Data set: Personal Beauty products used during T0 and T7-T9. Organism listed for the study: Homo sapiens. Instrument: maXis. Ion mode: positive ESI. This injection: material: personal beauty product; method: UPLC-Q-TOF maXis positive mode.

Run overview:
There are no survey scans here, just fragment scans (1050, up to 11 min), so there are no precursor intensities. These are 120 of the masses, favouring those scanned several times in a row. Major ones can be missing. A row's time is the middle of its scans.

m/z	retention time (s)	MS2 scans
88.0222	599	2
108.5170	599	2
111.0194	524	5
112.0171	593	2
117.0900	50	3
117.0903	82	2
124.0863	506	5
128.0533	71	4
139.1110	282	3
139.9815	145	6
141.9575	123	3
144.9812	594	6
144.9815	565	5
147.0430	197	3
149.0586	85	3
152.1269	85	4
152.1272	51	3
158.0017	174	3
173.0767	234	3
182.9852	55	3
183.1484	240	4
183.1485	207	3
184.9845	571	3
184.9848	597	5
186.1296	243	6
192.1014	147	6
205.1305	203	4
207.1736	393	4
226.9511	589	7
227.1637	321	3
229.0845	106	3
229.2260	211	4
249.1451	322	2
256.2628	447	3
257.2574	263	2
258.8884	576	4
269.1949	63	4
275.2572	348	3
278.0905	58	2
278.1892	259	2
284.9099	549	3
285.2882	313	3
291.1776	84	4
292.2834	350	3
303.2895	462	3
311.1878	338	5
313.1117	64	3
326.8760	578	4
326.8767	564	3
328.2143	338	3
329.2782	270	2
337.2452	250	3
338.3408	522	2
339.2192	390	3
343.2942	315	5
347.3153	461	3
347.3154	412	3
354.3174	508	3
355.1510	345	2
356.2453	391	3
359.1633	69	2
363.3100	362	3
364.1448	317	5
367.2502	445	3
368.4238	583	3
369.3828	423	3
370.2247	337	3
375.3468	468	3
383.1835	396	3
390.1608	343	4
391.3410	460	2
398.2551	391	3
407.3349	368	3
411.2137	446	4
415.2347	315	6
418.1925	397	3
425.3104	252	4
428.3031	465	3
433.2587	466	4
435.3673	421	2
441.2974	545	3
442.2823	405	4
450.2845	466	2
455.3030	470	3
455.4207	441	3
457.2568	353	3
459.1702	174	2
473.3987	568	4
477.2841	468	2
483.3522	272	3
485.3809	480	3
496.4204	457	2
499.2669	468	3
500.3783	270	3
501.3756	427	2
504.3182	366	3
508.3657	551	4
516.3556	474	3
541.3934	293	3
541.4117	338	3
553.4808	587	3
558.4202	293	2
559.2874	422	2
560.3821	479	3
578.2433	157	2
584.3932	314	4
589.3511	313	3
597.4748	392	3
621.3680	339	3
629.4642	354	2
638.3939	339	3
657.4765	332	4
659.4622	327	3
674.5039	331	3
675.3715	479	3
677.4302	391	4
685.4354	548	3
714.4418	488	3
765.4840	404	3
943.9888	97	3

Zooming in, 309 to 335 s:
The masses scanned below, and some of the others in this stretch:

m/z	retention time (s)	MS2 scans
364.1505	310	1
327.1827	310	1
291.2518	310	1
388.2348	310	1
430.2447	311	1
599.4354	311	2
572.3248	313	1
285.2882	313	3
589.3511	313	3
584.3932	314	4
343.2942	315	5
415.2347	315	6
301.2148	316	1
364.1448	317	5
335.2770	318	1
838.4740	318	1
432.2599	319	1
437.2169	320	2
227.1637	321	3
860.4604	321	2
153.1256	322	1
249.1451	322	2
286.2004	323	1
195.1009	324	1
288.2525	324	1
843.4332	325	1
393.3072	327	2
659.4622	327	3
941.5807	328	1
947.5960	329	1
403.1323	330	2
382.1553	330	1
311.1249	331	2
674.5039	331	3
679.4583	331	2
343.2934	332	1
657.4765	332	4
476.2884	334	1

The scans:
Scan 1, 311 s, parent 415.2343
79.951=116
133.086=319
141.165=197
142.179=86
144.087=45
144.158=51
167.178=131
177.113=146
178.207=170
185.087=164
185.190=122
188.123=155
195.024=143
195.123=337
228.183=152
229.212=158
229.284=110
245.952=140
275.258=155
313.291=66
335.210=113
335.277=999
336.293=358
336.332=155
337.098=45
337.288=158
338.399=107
Losses from the precursor: SO3 to 335.277. Fragments with one fitting formula: 167.178 C12H23+.

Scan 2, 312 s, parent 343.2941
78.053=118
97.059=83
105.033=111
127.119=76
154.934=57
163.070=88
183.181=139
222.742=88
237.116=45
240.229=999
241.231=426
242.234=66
Ion formula probably C19H39N2O3+. A better scan would help confirm this. Much of the strong signal is not assigned to this ion.

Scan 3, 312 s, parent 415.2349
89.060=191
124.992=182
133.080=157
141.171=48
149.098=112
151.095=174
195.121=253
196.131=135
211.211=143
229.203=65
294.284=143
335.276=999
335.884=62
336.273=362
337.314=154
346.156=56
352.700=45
Losses from the precursor: SO3 to 335.276. Fragments with one fitting formula: 89.060 C4H9O2+. Possible markers: 89.060 (polyethylene glycol unit).

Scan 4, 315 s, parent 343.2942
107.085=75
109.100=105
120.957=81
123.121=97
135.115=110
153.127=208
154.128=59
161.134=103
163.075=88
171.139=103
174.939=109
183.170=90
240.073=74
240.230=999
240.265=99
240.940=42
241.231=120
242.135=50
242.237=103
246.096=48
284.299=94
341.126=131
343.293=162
Ion formula probably C19H39N2O3+. Estimated probability 0.71.
Peak formulas, by exact mass: 343.293 C19H39N2O3+ (precursor) | 240.230 C15H30NO+ loss of C4H9NO2 | 171.139 C10H19O2+ loss of C9H20N2O | 163.075 C10H11O2+ | 153.127 C10H17O+ loss of C9H22N2O2 | 109.100 C8H13+ | 107.085 C8H11+

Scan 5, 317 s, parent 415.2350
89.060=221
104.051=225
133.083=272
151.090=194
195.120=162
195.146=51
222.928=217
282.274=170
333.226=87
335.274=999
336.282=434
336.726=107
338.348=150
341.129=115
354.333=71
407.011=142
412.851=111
Ion formula probably C22H31N4O4+. The call may need more than this one scan. Much of the strong signal is not assigned to this ion.

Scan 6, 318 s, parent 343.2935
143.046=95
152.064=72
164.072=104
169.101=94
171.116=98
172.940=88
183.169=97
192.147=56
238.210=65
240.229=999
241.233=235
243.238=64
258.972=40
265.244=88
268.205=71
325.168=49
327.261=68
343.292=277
Composition C19H39N2O3+; not identified further. A better scan would help confirm this. Much of the strong signal is not assigned to this ion.

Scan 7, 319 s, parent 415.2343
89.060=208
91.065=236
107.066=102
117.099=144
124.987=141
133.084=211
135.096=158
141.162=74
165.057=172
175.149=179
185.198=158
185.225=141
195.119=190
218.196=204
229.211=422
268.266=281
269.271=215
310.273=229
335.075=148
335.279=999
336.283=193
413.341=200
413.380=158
Losses from the precursor: SO3 to 335.279. Fragments with one fitting formula: 89.060 C4H9O2+. Possible markers: 89.060 (polyethylene glycol unit).

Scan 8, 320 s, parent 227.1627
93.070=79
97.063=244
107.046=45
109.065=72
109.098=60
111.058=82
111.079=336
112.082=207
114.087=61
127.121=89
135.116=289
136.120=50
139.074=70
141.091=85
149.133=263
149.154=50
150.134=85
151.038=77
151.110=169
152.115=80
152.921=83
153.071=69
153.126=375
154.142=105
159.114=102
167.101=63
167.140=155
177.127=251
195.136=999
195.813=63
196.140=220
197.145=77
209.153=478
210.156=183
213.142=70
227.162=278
C13H23O3+; most likely C13H22O3 as [M+H]+. No structure assigned. A better scan would help confirm this. Estimated probability 0.74.
Peak formulas, by exact mass: 227.162 C13H23O3+ (precursor) | 209.153 C13H21O2+ loss of H2O | 195.136 C12H19O2+ loss of CH4O | 177.127 C12H17O+ | 153.126 C10H17O+ loss of C3H6O2 | 149.133 C11H17+ loss of C2H6O3 | 141.091 C8H13O2+ loss of C5H10O | 139.074 C8H11O2+ loss of C5H12O | 135.116 C10H15+ loss of C3H8O3 | 109.065 C7H9O+ loss of C6H14O2 | 93.070 C7H9+ loss of C6H14O3

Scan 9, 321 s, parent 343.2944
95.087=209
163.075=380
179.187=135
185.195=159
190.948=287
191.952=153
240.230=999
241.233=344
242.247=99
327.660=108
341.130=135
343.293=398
Composition C19H39N2O3+; not identified further. A better scan would help confirm this. Much of the strong signal is not assigned to this ion.

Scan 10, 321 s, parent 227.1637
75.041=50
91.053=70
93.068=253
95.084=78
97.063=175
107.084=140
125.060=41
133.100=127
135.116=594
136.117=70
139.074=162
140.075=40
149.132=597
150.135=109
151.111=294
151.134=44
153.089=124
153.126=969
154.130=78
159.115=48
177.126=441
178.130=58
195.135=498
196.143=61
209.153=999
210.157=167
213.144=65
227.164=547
Tentatively Methyl dihydrojasmonate, CCCCCC1C(=O)CCC1CC(=O)OC or a related isomer (C13H22O3, [M+H]+). Estimated probability 0.63.
Peak formulas, by exact mass: 227.164 C13H23O3+ (precursor) | 209.153 C13H21O2+ loss of H2O | 177.126 C12H17O+ | 159.115 C12H15+ | 153.126 C10H17O+ loss of C3H6O2 | 151.111 C10H15O+ loss of C3H8O2 | 149.132 C11H17+ loss of C2H6O3 | 135.116 C10H15+ loss of C3H8O3 | 133.100 C10H13+ | 125.060 C7H9O2+ loss of C6H14O | 93.068 C7H9+ loss of C6H14O3 | 91.053 C7H7+
Ranked candidates for C13H22O3 [M+H]+: Methyl dihydrojasmonate, CCCCCC1C(=O)CCC1CC(=O)OC (0.33) | CCCCC1OC2CC(CC(=O)OC)C1C2 (0.05) | something else (0.62)

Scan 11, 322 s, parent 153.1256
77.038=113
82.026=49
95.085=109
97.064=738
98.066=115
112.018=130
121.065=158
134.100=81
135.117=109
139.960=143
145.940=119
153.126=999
Losses from the precursor: C4H8 to 97.064.

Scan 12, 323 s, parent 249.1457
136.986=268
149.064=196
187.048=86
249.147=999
Comes out with scan 10, and together they fit one molecule, C13H22O3, as [M+H]+ there and [M+Na]+ here. The ion is then C13H22NaO3+.

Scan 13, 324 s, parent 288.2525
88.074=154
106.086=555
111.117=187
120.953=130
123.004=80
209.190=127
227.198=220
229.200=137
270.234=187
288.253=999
Tentatively Lauryl diethanolamide, CCCCCCCCCCCC(=O)N(CCO)CCO or a related isomer (C16H33NO3, [M+H]+). Estimated probability 0.62.
Peak formulas, by exact mass: 288.253 C16H34NO3+ (precursor) | 209.190 C14H25O+ | 111.117 C8H15+ loss of C8H19NO3 | 106.086 C4H12NO2+ loss of C12H22O | 88.074 C4H10NO+

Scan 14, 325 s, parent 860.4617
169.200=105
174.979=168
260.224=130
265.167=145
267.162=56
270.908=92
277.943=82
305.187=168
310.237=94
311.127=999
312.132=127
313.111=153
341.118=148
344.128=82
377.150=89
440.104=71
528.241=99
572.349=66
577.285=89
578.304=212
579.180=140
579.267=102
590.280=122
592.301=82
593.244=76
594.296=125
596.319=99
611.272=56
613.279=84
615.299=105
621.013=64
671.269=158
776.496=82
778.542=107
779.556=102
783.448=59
Ion formula probably C42H70NO17+. A better scan would help confirm this. Estimated probability 0.66.
Peak formulas, by exact mass: 783.448 C41H67O14+ loss of CH3NO3 | 615.299 C30H47O13+ | 611.272 C30H43O13+ | 594.296 C23H48NO16+ | 593.244 C26H41O15+ | 592.301 C27H46NO13+ | 590.280 C27H44NO13+ | 579.267 C26H43O14+ | 578.304 C23H48NO15+ | 577.285 C27H45O13+ | 377.150 C27H21O2+ | 344.128 C22H18NO3+ | 341.118 C23H17O3+ | 313.111 C11H21O10+ | 311.127 C19H19O4+ | 310.237 C18H32NO3+ | 305.187 C22H25O+ | 260.224 C14H30NO3+

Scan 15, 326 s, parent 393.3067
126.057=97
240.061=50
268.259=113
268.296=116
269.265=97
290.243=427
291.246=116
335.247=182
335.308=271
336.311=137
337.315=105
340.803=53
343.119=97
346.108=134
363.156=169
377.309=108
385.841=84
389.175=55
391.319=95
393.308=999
Ion formula probably C21H42N2NaO3+. This ion alone may not settle the call.

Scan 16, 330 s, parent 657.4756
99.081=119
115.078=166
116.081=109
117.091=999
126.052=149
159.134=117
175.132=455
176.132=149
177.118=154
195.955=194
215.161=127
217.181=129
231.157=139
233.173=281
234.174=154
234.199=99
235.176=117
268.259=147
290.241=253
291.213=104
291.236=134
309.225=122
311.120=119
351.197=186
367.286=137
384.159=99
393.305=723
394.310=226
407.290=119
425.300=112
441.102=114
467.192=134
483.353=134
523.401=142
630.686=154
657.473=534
Ion formula probably C33H69O12+. The call may need more than this one scan.

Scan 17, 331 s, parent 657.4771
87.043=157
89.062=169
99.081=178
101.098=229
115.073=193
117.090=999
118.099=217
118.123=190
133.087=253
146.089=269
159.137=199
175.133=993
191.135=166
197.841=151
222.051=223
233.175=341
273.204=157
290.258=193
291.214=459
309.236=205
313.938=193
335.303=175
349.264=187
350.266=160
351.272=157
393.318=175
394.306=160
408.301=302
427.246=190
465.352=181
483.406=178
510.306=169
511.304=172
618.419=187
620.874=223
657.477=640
Fragments with one fitting formula: 118.123 C6H16NO+, 87.043 C4H7O2+.

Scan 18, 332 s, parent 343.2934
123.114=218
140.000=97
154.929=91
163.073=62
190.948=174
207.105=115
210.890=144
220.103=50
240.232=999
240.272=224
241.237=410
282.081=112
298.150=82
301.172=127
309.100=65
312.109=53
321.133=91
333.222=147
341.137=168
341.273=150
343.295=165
Ion formula probably C19H39N2O3+. Much of the strong signal is not assigned to this ion.

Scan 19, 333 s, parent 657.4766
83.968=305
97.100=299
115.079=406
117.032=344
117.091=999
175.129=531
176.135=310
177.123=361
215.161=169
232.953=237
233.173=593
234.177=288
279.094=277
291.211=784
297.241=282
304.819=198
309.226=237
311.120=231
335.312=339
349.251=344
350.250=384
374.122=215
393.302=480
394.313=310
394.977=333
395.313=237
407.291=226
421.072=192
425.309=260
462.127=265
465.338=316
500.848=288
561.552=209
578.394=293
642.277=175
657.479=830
Ion formula probably C33H69O12+. The call may need more than this one scan. Much of the strong signal is not assigned to this ion.

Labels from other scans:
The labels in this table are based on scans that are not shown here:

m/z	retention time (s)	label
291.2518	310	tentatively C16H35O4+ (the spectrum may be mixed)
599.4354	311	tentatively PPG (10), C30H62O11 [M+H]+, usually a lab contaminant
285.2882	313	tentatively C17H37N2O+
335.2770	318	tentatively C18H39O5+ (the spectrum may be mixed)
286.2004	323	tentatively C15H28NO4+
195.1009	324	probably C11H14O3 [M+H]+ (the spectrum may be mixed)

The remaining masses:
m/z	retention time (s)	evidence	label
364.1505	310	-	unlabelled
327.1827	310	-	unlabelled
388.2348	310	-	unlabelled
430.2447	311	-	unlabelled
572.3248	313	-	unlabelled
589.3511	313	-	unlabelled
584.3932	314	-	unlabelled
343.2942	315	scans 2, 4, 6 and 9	tentatively C19H39N2O3+ (the spectrum may be mixed)
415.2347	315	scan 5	tentatively C22H31N4O4+ (the spectrum may be mixed)
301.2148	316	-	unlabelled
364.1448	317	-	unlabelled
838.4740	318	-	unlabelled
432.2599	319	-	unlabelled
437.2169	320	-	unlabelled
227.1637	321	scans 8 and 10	tentatively Methyl dihydrojasmonate or an isomer, C13H22O3 [M+H]+
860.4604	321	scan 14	tentatively C42H70NO17+
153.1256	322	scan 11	unlabelled
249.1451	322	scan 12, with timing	probably [M+Na]+ of the molecule that gives 227.1637 (tentatively Methyl dihydrojasmonate or an isomer)
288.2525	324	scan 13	tentatively Lauryl diethanolamide or an isomer, C16H33NO3 [M+H]+, usually a lab contaminant
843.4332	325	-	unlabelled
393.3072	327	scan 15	tentatively C21H42N2NaO3+
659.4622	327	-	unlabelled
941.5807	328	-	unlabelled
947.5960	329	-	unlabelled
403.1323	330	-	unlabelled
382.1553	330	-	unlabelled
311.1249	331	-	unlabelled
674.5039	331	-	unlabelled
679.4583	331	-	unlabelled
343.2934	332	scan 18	tentatively C19H39N2O3+ (the spectrum may be mixed)
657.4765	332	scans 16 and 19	tentatively C33H69O12+
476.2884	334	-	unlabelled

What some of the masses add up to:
- At 321 s, 2 masses probably come from one molecule, tentatively Methyl dihydrojasmonate or an isomer (C13H22O3): 227.1637 [M+H]+ and 249.1451 [M+Na]+.